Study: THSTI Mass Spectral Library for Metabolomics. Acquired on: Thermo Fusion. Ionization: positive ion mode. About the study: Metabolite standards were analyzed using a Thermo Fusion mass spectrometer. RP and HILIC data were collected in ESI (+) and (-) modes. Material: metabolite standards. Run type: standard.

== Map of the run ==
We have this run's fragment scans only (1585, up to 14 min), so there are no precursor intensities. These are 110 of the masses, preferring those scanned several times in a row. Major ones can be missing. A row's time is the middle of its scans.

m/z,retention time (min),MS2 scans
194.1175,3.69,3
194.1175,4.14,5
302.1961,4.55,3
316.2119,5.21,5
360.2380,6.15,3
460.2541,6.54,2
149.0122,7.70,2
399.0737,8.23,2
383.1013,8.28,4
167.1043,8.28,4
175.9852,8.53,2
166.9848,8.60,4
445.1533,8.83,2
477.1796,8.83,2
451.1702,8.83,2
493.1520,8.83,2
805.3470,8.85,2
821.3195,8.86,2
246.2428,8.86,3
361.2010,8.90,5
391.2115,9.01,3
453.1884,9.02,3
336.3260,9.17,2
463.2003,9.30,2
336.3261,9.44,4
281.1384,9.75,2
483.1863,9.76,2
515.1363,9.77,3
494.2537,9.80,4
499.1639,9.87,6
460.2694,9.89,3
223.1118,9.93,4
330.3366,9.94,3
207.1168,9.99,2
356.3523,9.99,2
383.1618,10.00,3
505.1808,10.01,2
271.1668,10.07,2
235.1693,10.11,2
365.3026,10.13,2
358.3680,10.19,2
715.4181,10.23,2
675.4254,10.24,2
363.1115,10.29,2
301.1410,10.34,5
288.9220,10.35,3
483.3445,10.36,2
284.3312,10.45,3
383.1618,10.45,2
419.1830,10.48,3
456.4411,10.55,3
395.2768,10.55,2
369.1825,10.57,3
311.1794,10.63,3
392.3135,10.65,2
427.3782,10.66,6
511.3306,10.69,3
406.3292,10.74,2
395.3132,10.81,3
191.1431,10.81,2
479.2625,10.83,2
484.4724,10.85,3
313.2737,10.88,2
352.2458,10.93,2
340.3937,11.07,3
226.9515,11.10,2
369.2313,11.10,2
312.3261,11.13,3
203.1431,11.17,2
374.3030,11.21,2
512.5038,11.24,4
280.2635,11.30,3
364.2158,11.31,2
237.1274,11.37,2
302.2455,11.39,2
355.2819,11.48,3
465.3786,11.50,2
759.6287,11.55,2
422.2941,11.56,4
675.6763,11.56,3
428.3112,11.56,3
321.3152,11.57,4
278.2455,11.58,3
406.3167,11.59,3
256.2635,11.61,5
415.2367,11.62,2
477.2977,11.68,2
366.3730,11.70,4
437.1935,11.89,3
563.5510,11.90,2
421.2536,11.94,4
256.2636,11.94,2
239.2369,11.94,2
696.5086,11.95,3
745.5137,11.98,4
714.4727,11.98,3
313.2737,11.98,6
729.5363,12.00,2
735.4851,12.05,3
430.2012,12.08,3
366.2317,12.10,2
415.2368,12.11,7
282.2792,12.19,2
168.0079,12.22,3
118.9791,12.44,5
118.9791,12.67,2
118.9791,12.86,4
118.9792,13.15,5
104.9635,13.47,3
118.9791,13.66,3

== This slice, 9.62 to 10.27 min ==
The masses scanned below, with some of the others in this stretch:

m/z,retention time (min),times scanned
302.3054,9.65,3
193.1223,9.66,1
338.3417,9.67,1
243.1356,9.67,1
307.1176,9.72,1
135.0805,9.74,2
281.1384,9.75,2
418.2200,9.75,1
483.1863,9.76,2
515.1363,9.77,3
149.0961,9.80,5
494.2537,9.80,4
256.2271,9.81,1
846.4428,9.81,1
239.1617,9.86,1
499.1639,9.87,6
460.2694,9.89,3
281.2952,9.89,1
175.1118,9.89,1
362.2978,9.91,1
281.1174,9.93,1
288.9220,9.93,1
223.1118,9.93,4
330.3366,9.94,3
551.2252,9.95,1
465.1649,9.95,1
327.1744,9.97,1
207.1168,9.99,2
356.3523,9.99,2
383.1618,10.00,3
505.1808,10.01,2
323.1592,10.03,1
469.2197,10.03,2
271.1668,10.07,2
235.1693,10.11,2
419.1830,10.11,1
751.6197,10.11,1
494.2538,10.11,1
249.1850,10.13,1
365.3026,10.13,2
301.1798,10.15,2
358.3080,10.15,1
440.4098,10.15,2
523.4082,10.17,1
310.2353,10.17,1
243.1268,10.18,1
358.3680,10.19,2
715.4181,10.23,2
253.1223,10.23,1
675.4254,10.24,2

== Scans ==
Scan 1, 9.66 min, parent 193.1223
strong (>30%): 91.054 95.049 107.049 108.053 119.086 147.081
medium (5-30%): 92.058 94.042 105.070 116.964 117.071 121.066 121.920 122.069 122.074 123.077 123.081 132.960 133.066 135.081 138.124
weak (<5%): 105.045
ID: Composition C12H17O2+; not identified further. Estimated probability 1.00.
Peak assignments:
- 147.081 C10H11O+
- 135.081 C9H11O+
- 133.066 C9H9O+
- 123.081 C8H11O+
- 121.066 C8H9O+
- 119.086 C9H11+
- 117.071 C9H9+
- 107.049 C7H7O+
- 105.070 C8H9+
- 95.049 C6H7O+
- 91.054 C7H7+

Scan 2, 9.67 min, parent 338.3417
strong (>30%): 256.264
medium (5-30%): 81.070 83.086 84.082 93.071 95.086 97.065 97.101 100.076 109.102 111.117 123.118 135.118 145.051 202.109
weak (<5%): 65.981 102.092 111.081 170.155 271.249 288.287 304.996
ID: Ion C22H44NO+, likely [M+H]+ of C22H43NO; structure open. Estimated probability 0.84.
Structure candidates for C22H43NO [M+H]+, most likely first:
- N-cyclohexylhexadecanamide, CCCCCCCCCCCCCCCC(=O)NC1CCCCC1 0.06
- other 0.94
Peak assignments:
- 256.264 C16H34NO+
- 135.118 C10H15+
- 123.118 C9H15+
- 111.117 C8H15+
- 109.102 C8H13+
- 100.076 C5H10NO+
- 97.101 C7H13+
- 97.065 C6H9O+
- 95.086 C7H11+
- 93.071 C7H9+
- 84.082 C5H10N+
- 83.086 C6H11+
- 81.070 C6H9+

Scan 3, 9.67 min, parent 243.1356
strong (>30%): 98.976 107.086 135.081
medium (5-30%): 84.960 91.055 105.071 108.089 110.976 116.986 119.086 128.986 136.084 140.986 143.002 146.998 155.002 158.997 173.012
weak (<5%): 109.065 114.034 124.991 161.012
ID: By mass alone: 135.081 C9H11O+, 119.086 C9H11+, 107.086 C8H11+.

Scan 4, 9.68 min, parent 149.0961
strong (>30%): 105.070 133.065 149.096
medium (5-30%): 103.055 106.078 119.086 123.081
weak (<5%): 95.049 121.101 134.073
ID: Composition C10H13O+; not identified further. Estimated probability 1.00.
Peak assignments:
- 149.096 C10H13O+ precursor
- 133.065 C9H9O+
- 123.081 C8H11O+
- 121.101 C9H13+
- 119.086 C9H11+
- 106.078 C8H10+•
- 105.070 C8H9+
- 103.055 C8H7+
- 95.049 C6H7O+

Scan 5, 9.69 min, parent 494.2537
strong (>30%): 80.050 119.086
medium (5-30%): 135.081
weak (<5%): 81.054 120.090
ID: Level 4: C29H35NO6 | [M+H]+.
Peak assignments:
- 135.081 C9H11O+
- 119.086 C9H11+
- 80.050 C5H6N+

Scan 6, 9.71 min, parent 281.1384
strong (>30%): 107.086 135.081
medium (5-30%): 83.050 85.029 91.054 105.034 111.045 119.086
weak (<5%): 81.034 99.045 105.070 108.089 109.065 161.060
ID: Composition C15H21O5+; not identified further. Estimated probability 1.00.
Peak assignments:
- 135.081 C9H11O+
- 119.086 C9H11+
- 111.045 C6H7O2+
- 107.086 C8H11+
- 105.070 C8H9+
- 105.034 C7H5O+
- 91.054 C7H7+
- 85.029 C4H5O2+
- 83.050 C5H7O+

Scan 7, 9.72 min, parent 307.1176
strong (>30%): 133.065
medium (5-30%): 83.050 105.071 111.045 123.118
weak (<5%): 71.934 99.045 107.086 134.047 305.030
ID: Composition C16H19O6+; not identified further. Estimated probability 0.96.
Peak assignments:
- 133.065 C9H9O+
- 123.118 C9H15+
- 111.045 C6H7O2+
- 107.086 C8H11+
- 105.071 C8H9+
- 99.045 C5H7O2+
- 83.050 C5H7O+

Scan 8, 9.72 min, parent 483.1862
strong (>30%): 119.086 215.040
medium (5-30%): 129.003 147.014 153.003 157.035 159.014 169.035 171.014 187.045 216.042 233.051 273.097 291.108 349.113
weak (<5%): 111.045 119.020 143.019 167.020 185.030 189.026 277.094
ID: Ranked ion formulas (unconfirmed): C23H31O11+, score 0.86. Top candidate: [M+H]+ of C23H30O11. Under C23H31O11+: assigned product ions: 349.113 C14H21O10+, 291.108 C12H19O8+, 273.097 C12H17O7+, 215.040 C5H11O9+, 187.045 C4H11O8+, 185.030 C4H9O8+, 169.035 C4H9O7+, 119.086 C9H11+.

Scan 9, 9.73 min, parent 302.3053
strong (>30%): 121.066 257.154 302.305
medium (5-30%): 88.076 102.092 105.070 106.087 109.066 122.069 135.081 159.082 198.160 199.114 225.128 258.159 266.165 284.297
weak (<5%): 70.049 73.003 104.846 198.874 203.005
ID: Composition C18H40NO2+; not identified further.

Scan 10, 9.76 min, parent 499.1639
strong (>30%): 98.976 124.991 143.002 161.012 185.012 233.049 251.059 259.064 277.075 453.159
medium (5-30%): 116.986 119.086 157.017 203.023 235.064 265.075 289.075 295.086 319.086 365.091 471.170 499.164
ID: Neutral losses: CO to 471.170, CH2O2 to 453.159. By mass alone: 119.086 C9H11+.

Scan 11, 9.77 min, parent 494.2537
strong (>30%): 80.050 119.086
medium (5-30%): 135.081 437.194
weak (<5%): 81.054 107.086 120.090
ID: Ranked ion formulas (unconfirmed): C29H36NO6+, score 0.87. Top candidate: [M+H]+ of C29H35NO6. Under C29H36NO6+: fragment formulas: 135.081 C9H11O+, 119.086 C9H11+, 80.050 C5H6N+.

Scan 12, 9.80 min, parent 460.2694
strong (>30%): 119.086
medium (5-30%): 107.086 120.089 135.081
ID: Best ion formula, uncertain: C26H38NO6+. This scan alone may not settle the call. Estimated probability 0.79.
Peak assignments:
- 135.081 C9H11O+
- 119.086 C9H11+
- 107.086 C8H11+

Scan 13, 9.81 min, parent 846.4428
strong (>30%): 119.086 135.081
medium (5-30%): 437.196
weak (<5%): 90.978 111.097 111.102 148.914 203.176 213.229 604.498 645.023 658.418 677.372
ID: Best ion formula, uncertain: C48H64NO12+. Another ion of the same compound would help confirm this. Estimated probability 0.77.
Peak assignments:
- 437.196 C26H29O6+
- 135.081 C9H11O+
- 119.086 C9H11+

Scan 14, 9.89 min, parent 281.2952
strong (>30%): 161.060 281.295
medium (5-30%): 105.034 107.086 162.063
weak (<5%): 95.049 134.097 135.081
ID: Best ion formula, uncertain: C18H37N2+. Another ion of the same compound would help confirm this. Much of the strong signal is not assigned to this ion.

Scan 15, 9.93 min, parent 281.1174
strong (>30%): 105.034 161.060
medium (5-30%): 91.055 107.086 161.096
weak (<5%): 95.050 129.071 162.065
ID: Ion C18H17O3+, likely [M+H]+ of C18H16O3; structure open. Estimated probability 0.87.
Structure candidates for C18H16O3 [M+H]+, most likely first:
- 5-(4-methoxyphenyl)-1-phenylpent-4-ene-1,3-dione, COc1ccc(C=CC(=O)CC(=O)c2ccccc2)cc1 0.10
- 2-methyl-1,5-diphenylpentane-1,3,5-trione, CC(C(=O)CC(=O)c1ccccc1)C(=O)c1ccccc1 0.03
- other 0.87
Peak assignments:
- 161.096 C11H13O+
- 161.060 C10H9O2+
- 129.071 C10H9+
- 107.086 C8H11+
- 105.034 C7H5O+
- 95.050 C6H7O+
- 91.055 C7H7+

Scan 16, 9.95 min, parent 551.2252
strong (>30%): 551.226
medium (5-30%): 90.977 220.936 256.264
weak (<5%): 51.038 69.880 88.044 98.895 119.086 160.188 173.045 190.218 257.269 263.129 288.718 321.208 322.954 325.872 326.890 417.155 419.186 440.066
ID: By mass alone: 173.045 C7H9O5+, 119.086 C9H11+.

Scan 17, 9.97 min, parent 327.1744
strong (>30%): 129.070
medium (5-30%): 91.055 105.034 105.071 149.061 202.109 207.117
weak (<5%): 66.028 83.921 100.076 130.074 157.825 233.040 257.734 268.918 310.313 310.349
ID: Ion C24H23O+, likely [M+H]+ of C24H22O; structure open. Estimated probability 0.82.
Structure candidates for C24H22O [M+H]+, most likely first:
- O=C(CC(CC=Cc1ccccc1)c1ccccc1)c1ccccc1 (in silico) 0.11
- other 0.89
Peak assignments:
- 207.117 C16H15+
- 129.070 C10H9+
- 105.071 C8H9+
- 105.034 C7H5O+
- 91.055 C7H7+

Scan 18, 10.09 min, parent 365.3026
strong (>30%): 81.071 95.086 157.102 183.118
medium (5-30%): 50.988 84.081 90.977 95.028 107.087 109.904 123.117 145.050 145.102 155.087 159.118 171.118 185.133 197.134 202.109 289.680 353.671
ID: By mass alone: 145.102 C11H13+, 145.050 C6H9O4+, 123.117 C9H15+, 95.086 C7H11+, 84.081 C5H10N+. Possible markers: 84.081 (lysine or pipecolate immonium).

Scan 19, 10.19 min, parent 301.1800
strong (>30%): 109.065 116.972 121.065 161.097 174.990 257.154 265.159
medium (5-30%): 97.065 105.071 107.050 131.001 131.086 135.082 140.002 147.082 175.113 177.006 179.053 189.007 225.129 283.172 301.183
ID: Neutral losses: 2 H2O to 265.159. By mass alone: 121.065 C8H9O+, 109.065 C7H9O+, 105.071 C8H9+, 97.065 C6H9O+.

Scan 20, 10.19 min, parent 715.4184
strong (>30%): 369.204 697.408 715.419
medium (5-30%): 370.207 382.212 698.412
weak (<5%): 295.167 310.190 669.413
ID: Best ion formula, uncertain: C42H60NaO8+. Estimated probability 0.78.
Peak assignments:
- 715.419 C42H60NaO8+ precursor
- 697.408 C42H58NaO7+
- 669.413 C41H58NaO6+
- 369.204 C21H30NaO4+

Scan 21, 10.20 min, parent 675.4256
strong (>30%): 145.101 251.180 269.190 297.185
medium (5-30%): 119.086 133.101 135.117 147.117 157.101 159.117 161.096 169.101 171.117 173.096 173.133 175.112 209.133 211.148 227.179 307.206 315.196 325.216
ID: Ranked ion formulas (unconfirmed): C42H59O7+, score 0.80. Top candidate: [M+H]+ of C42H58O7. Under C42H59O7+: fragments: 325.216 C22H29O2+, 315.196 C20H27O3+, 307.206 C22H27O+, 297.185 C20H25O2+, 269.190 C19H25O+, 251.180 C19H23+, 227.179 C17H23+, 211.148 C16H19+, 209.133 C16H17+, 175.112 C12H15O+, 173.133 C13H17+, 173.096 C12H13O+, 171.117 C13H15+, 169.101 C13H13+, 161.096 C11H13O+, 159.117 C12H15+, 157.101 C12H13+, 147.117 C11H15+, 145.101 C11H13+, 135.117 C10H15+, 133.101 C10H13+, 119.086 C9H11+.

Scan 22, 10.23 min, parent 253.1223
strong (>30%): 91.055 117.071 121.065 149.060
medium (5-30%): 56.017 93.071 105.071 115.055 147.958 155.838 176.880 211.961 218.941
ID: Ion C17H17O2+, likely [M+H]+ of C17H16O2; structure open. Estimated probability 0.73.
Peak assignments:
- 149.060 C9H9O2+
- 121.065 C8H9O+
- 117.071 C9H9+
- 115.055 C9H7+
- 105.071 C8H9+
- 93.071 C7H9+
- 91.055 C7H7+

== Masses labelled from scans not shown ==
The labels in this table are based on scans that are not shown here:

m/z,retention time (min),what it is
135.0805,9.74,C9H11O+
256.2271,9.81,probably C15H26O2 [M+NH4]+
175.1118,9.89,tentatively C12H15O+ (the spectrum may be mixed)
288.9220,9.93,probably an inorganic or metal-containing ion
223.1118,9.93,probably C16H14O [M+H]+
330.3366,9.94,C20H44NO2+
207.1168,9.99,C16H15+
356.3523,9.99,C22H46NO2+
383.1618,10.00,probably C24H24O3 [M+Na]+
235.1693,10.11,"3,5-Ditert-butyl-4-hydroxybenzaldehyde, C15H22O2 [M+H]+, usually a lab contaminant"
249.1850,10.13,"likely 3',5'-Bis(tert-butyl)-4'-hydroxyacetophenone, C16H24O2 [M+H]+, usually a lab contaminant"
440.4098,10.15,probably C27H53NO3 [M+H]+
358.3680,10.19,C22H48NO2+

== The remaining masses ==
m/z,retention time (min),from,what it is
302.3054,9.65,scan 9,probably C18H40NO2+
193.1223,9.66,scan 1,C12H17O2+
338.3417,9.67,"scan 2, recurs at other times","probably C22H43NO [M+H]+ (perhaps background, or a peak's tail)"
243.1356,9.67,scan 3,unassigned
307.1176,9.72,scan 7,C16H19O6+
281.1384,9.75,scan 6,C15H21O5+
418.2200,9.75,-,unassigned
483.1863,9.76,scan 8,unassigned
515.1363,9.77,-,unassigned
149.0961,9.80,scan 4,C10H13O+
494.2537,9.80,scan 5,probably C29H35NO6 [M+H]+
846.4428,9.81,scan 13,tentatively C48H64NO12+
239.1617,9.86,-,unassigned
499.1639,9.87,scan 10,unassigned
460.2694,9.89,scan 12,tentatively C26H38NO6+
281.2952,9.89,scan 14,tentatively C18H37N2+ (the spectrum may be mixed)
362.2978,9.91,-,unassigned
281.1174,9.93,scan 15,probably C18H16O3 [M+H]+
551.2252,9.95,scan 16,unassigned
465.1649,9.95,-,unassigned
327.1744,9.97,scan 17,probably C24H22O [M+H]+
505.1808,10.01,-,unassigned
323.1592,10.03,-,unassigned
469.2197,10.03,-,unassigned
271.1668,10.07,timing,"probably [M+Na]+ of the molecule that gives 249.1850 (likely 3',5'-Bis(tert-butyl)-4'-hydroxyacetophenone), usually a lab contaminant"
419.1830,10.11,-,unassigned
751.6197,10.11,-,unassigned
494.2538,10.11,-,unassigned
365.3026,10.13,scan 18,unassigned
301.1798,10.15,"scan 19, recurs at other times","unassigned (perhaps background, or a peak's tail)"
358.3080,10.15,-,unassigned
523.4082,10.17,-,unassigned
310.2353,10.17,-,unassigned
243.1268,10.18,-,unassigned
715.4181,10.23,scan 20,tentatively C42H60NaO8+
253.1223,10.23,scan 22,probably C17H16O2 [M+H]+
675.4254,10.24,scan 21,unassigned

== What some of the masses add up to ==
- At 10.13 min, 2 masses probably come from one molecule, likely 3',5'-Bis(tert-butyl)-4'-hydroxyacetophenone (C16H24O2), usually a lab contaminant: 249.1850 [M+H]+ and 271.1668 [M+Na]+.